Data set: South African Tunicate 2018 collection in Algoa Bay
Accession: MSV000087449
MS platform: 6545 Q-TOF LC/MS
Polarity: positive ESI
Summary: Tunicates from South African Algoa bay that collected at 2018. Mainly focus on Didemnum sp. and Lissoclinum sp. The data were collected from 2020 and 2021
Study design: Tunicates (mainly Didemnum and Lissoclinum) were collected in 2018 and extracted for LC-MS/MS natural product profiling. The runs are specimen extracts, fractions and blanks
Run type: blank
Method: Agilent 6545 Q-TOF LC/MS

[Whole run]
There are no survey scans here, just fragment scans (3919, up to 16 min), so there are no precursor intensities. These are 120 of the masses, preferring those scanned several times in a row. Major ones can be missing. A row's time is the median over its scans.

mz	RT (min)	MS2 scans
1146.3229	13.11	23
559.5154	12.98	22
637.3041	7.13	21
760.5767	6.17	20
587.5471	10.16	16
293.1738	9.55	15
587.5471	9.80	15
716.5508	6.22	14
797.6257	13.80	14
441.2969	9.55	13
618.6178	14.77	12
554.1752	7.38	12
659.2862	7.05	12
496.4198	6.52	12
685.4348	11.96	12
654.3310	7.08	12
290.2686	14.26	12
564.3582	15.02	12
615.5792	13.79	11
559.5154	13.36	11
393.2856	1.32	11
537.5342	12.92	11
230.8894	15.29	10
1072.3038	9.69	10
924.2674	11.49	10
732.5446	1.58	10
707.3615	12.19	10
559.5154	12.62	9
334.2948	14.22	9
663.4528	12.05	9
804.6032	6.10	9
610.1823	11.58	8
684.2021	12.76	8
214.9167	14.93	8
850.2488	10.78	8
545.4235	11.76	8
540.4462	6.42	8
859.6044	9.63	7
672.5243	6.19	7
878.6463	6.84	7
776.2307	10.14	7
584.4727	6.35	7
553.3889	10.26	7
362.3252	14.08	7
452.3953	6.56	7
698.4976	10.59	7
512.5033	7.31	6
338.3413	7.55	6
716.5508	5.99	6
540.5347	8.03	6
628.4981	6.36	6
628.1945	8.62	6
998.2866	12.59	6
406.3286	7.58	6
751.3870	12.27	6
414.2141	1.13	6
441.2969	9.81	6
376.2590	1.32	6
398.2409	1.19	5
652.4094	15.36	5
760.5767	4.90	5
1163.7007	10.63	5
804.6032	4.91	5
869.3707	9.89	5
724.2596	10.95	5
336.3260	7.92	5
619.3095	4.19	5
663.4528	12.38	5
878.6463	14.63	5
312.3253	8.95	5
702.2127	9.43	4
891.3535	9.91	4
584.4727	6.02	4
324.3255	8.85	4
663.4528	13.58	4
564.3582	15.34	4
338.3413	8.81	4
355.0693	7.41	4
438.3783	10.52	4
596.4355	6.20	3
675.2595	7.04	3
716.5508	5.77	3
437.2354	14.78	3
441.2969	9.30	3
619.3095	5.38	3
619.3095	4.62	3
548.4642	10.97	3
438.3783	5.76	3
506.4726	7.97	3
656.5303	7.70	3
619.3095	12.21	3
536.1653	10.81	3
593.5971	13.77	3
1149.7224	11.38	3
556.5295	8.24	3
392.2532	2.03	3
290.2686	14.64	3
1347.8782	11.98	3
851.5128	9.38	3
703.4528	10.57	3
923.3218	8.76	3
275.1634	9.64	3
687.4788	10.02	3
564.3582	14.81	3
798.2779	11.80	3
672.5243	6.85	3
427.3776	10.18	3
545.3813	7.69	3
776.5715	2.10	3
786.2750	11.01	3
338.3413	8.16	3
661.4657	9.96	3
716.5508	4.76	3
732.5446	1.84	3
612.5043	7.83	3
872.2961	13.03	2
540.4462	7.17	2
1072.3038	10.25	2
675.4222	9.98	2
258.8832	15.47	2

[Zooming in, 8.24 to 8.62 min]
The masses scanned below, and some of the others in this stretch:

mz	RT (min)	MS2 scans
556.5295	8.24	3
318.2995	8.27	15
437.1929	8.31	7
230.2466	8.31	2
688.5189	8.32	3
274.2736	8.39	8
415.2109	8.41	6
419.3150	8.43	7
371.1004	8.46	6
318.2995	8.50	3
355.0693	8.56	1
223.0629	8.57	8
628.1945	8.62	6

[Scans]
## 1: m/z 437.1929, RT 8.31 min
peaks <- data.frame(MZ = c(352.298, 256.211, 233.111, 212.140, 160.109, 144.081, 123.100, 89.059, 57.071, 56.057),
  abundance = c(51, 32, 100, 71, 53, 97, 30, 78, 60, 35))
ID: Ion formula probably C24H30NaO6+. A better scan would help confirm this. Some main peaks are unassigned, so the spectrum may be mixed.

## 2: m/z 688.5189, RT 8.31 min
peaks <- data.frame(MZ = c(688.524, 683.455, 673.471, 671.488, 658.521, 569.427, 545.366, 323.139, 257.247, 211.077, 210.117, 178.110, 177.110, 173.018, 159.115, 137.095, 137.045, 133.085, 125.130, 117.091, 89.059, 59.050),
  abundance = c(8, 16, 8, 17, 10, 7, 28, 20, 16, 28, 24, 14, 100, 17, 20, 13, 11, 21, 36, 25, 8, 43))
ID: Ion formula C34H74NO12+; adduct and structure open. A better scan would help confirm this.

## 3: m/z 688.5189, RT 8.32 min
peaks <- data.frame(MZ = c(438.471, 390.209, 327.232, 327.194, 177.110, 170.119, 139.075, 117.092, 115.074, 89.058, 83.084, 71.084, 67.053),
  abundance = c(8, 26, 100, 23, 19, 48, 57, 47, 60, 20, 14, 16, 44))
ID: Ion formula C34H74NO12+; adduct and structure open. A better scan would help confirm this.

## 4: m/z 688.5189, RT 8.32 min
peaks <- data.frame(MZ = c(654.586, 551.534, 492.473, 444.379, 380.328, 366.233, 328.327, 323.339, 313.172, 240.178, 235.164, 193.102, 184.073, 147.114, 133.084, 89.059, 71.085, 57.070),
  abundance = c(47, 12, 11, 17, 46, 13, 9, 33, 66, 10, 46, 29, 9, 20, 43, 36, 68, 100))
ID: Ion formula C34H74NO12+; adduct and structure open. A better scan would help confirm this.

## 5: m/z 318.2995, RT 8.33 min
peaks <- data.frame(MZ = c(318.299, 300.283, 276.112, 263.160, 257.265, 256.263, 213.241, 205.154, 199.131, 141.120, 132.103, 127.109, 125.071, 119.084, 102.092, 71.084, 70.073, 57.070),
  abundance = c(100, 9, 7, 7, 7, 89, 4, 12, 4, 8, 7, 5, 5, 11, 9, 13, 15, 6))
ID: C18H40NO3+; most likely C18H39NO3 as [M+H]+. No structure assigned.
Assigned peaks:
  57.070 C4H9+
  102.092 C5H12NO+
  256.263 C16H34NO+
  318.299 C18H40NO3+ precursor

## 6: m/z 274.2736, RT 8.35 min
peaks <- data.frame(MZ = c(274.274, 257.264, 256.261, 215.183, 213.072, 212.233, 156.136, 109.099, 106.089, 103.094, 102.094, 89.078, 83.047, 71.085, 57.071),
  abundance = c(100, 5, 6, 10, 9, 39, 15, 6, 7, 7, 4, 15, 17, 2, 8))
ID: Ion formula C16H36NO2+; adduct and structure open.

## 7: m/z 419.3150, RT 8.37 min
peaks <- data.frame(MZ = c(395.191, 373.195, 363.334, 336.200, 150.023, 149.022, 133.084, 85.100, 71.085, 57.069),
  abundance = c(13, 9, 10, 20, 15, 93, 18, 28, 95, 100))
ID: Tentatively Diisononyl phthalate, CC(C)CCCCCCOC(=O)c1ccccc1C(=O)OCCCCCCC(C)C or a related isomer (C26H42O4, [M+H]+). A better scan would help confirm this.
Assigned peaks:
  57.069 C4H9+
  71.085 C5H11+
  85.100 C6H13+
Structure candidates for C26H42O4 [M+H]+, most likely first:
  Diisononyl phthalate, CC(C)CCCCCCOC(=O)c1ccccc1C(=O)OCCCCCCC(C)C 34%
  Bis(3,5,5-trimethylhexyl) phthalate, CC(CCOC(=O)c1ccccc1C(=O)OCCC(C)CC(C)(C)C)CC(C)(C)C 8%
  CC(C)CCCCCCCOC(=O)c1ccccc1C(=O)OCCCCCC(C)C 6%
  Dinonyl phthalate, CCCCCCCCCOC(=O)c1ccccc1C(=O)OCCCCCCCCC 3%
  bis(2,6-dimethylheptyl) benzene-1,2-dicarboxylate, CC(C)CCCC(C)COC(=O)c1ccccc1C(=O)OCC(C)CCCC(C)C 3%
  not listed 46%

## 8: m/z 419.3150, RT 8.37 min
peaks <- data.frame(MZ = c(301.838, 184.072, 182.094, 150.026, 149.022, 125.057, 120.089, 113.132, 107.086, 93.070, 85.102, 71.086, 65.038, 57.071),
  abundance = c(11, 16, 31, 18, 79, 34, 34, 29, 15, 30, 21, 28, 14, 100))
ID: C26H43O4+; most likely C26H42O4 as [M+H]+. No structure assigned. Class: Benzene and substituted derivatives.
Assigned peaks:
  57.071 C4H9+
  65.038 C5H5+
  71.086 C5H11+
  85.102 C6H13+
  93.070 C7H9+
  107.086 C8H11+
  113.132 C8H17+
  149.022 C8H5O3+
  182.094 C10H14O3+•

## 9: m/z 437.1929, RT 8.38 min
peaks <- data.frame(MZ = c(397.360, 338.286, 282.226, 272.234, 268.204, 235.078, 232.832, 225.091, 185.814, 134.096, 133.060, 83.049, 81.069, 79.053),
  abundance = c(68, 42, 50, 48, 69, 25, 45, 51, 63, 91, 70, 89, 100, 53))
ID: Ion formula probably C24H30NaO6+. A better scan would help confirm this. Some main peaks are unassigned, so the spectrum may be mixed.

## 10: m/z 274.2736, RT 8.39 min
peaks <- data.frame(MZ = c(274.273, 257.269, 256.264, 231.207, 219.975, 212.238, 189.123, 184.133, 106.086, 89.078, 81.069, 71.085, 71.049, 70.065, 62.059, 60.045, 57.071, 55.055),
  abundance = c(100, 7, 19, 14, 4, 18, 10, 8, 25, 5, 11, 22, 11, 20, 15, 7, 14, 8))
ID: Tentatively Lauryldiethanolamine, CCCCCCCCCCCCN(CCO)CCO or a related isomer (C16H35NO2, [M+H]+).
Assigned peaks:
  55.055 C4H7+
  57.071 C4H9+
  60.045 C2H6NO+
  62.059 C2H8NO+
  70.065 C4H8N+
  71.049 C4H7O+
  71.085 C5H11+
  106.086 C4H12NO2+
  212.238 C14H30N+
  256.264 C16H34NO+
  274.273 C16H36NO2+ precursor
Structure candidates, most likely first:
  Lauryldiethanolamine, CCCCCCCCCCCCN(CCO)CCO as [M+H]+ 44%
  Palmitic acid, CCCCCCCCCCCCCCCC(=O)O as [M+NH4]+ 5%
  not listed 51%

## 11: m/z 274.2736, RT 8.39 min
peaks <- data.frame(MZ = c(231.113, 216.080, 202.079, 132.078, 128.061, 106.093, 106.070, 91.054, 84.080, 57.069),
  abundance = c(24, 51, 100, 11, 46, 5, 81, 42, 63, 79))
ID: Ion formula probably C16H36NO2+. Some main peaks are unassigned, so the spectrum may be mixed.

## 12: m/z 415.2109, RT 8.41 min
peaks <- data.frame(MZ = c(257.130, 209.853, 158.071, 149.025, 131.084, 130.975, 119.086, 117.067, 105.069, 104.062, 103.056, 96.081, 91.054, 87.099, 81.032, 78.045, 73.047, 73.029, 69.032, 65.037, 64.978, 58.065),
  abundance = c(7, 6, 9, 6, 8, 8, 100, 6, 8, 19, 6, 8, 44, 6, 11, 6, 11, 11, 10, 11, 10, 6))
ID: Ion formula C24H31O6+; adduct and structure open.
Assigned peaks:
  73.029 C3H5O2+
  91.054 C7H7+
  104.062 C8H8+•
  105.069 C8H9+
  119.086 C9H11+
Structure candidates, most likely first:
  Schizandrin, COc1cc2c(c(OC)c1OC)-c1c(cc(OC)c(OC)c1OC)CC(C)(O)C(C)C2 as [M+H-H2O]+ 24%
  Dimethyldibenzylidene sorbitol, Cc1ccc(C2OC3COC(c4ccc(C)c(C)c4)OC3C(C(O)CO)O2)cc1C as [M+H]+ 11%
  CCc1ccc(C2OC3COC(c4ccc(CC)cc4)OC3C(C(O)CO)O2)cc1 as [M+H]+ 5%
  not listed 60%

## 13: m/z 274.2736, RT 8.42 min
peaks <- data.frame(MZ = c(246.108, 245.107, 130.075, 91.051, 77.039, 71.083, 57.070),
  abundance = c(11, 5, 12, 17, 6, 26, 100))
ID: Ion formula C16H36NO2+; adduct and structure open.
Assigned peaks:
  57.070 C4H9+

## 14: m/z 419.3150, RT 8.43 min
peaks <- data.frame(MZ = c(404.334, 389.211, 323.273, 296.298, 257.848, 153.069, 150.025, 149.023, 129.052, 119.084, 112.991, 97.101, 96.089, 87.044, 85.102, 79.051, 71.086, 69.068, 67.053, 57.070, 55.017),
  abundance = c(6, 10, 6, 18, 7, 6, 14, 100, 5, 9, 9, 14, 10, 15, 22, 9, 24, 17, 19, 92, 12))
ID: Ranked ion formulas (unconfirmed): C26H43O4+ 0.71. If C26H43O4+: peaks explained: 323.273 C24H35+, 153.069 C12H9+, 149.023 C8H5O3+, 97.101 C7H13+, 87.044 C4H7O2+, 85.102 C6H13+, 71.086 C5H11+, 57.070 C4H9+. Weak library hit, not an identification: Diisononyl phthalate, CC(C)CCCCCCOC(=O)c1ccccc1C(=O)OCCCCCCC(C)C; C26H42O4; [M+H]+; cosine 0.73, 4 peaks.

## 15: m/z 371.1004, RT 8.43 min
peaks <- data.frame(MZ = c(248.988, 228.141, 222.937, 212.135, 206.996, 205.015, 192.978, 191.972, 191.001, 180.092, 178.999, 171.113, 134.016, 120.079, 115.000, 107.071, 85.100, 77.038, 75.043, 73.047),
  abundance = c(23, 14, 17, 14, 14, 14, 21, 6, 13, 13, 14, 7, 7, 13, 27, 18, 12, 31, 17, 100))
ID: Small ions: 107.071 C4H11O3+, 77.038 C6H5+, 75.043 C3H7O2+. No confident formula. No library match.

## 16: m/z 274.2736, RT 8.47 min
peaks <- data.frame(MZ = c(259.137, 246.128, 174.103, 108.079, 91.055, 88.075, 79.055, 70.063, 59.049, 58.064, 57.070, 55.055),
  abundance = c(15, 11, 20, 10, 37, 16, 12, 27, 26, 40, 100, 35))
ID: Tentatively Lauryldiethanolamine, CCCCCCCCCCCCN(CCO)CCO or a related isomer (C16H35NO2, [M+H]+).
Assigned peaks:
  55.055 C4H7+
  57.070 C4H9+
  58.064 C3H8N+
  59.049 C3H7O+
  79.055 C6H7+
  88.075 C4H10NO+
Structure candidates for C16H35NO2 [M+H]+, most likely first:
  Lauryldiethanolamine, CCCCCCCCCCCCN(CCO)CCO 44%
  3-[decyl(3-hydroxypropyl)amino]propan-1-ol, CCCCCCCCCCN(CCCO)CCCO 7%
  not listed 49%

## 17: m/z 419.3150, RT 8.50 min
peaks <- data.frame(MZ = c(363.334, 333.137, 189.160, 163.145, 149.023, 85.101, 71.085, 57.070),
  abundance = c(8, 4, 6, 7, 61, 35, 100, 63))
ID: Ranked ion formulas (unconfirmed): C26H43O4+ 0.78. Top candidate: [M+H]+ of C26H42O4. If C26H43O4+: peaks explained: 149.023 C8H5O3+, 85.101 C6H13+, 71.085 C5H11+, 57.070 C4H9+. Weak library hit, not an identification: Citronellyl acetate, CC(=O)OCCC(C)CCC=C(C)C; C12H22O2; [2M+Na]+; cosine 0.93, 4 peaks.

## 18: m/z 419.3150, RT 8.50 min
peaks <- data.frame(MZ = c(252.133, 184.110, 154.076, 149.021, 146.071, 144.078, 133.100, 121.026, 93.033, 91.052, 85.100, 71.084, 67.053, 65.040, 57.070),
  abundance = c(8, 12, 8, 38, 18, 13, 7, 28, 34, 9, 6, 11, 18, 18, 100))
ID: Tentatively Diisononyl phthalate, CC(C)CCCCCCOC(=O)c1ccccc1C(=O)OCCCCCCC(C)C or a related isomer (C26H42O4, [M+H]+). A better scan would help confirm this.
Assigned peaks:
  57.070 C4H9+
  85.100 C6H13+
  93.033 C6H5O+
  133.100 C10H13+
Structure candidates for C26H42O4 [M+H]+, most likely first:
  Diisononyl phthalate, CC(C)CCCCCCOC(=O)c1ccccc1C(=O)OCCCCCCC(C)C 10%
  Octyl decyl phthalate, CCCCCCCCCCOC(=O)c1ccccc1C(=O)OCCCCCCCC 6%
  Bis(3,5,5-trimethylhexyl) phthalate, CC(CCOC(=O)c1ccccc1C(=O)OCCC(C)CC(C)(C)C)CC(C)(C)C 5%
  Dinonyl phthalate, CCCCCCCCCOC(=O)c1ccccc1C(=O)OCCCCCCCCC 4%
  CC(C)CCCCCCCOC(=O)c1ccccc1C(=O)OCCCCCC(C)C 3%
  not listed 72%

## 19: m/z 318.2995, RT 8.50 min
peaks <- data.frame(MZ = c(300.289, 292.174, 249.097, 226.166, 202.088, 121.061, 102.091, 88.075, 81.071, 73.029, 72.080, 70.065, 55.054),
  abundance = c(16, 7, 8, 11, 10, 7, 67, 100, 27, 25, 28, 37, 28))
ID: Ion formula probably C18H40NO3+.
Assigned peaks:
  55.054 C4H7+
  70.065 C4H8N+
  72.080 C4H10N+
  73.029 C3H5O2+
  88.075 C4H10NO+
  102.091 C5H12NO+
  300.289 C18H38NO2+

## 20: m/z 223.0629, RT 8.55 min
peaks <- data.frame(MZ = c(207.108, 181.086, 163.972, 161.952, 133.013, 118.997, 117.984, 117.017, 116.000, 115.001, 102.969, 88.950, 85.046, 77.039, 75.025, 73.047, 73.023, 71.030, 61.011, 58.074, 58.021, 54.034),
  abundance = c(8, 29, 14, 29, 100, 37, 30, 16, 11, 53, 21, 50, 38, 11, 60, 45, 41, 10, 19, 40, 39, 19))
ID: Losses from the precursor: C6H10O5 to 61.011. Small ions: 77.039 C6H5+, 54.034 C3H4N+. No confident formula. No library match.

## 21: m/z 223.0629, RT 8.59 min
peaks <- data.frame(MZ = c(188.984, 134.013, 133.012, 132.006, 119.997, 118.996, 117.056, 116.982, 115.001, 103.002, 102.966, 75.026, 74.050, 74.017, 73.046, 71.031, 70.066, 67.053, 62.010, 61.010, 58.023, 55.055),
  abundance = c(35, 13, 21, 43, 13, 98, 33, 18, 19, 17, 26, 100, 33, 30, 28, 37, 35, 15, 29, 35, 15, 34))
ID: Losses from the precursor: C6H10O5 to 61.010. Small ions: 103.002 C3H3O4+, 70.066 C4H8N+. No confident formula. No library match.

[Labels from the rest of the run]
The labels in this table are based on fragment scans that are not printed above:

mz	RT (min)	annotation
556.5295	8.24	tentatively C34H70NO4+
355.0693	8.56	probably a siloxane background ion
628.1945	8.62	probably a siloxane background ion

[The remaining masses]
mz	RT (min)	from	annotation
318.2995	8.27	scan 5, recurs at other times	probably C18H39NO3 [M+H]+ (perhaps background, or a peak's tail)
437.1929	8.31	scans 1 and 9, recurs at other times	tentatively C24H30NaO6+ (the spectrum may be mixed) (perhaps background, or a peak's tail)
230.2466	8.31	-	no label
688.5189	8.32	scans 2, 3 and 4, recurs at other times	probably C34H74NO12+ (perhaps background, or a peak's tail)
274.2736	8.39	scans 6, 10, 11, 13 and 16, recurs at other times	tentatively Lauryldiethanolamine or an isomer, C16H35NO2 [M+H]+, usually a lab contaminant (perhaps background, or a peak's tail)
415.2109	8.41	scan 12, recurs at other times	C24H31O6+ (perhaps background, or a peak's tail)
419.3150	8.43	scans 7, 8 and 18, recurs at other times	tentatively Diisononyl phthalate or an isomer, C26H42O4 [M+H]+, usually a lab contaminant (perhaps background, or a peak's tail)
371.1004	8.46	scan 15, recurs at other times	no label (perhaps background, or a peak's tail)
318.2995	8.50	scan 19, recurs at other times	tentatively C18H40NO3+ (perhaps background, or a peak's tail)
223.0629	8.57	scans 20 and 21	no label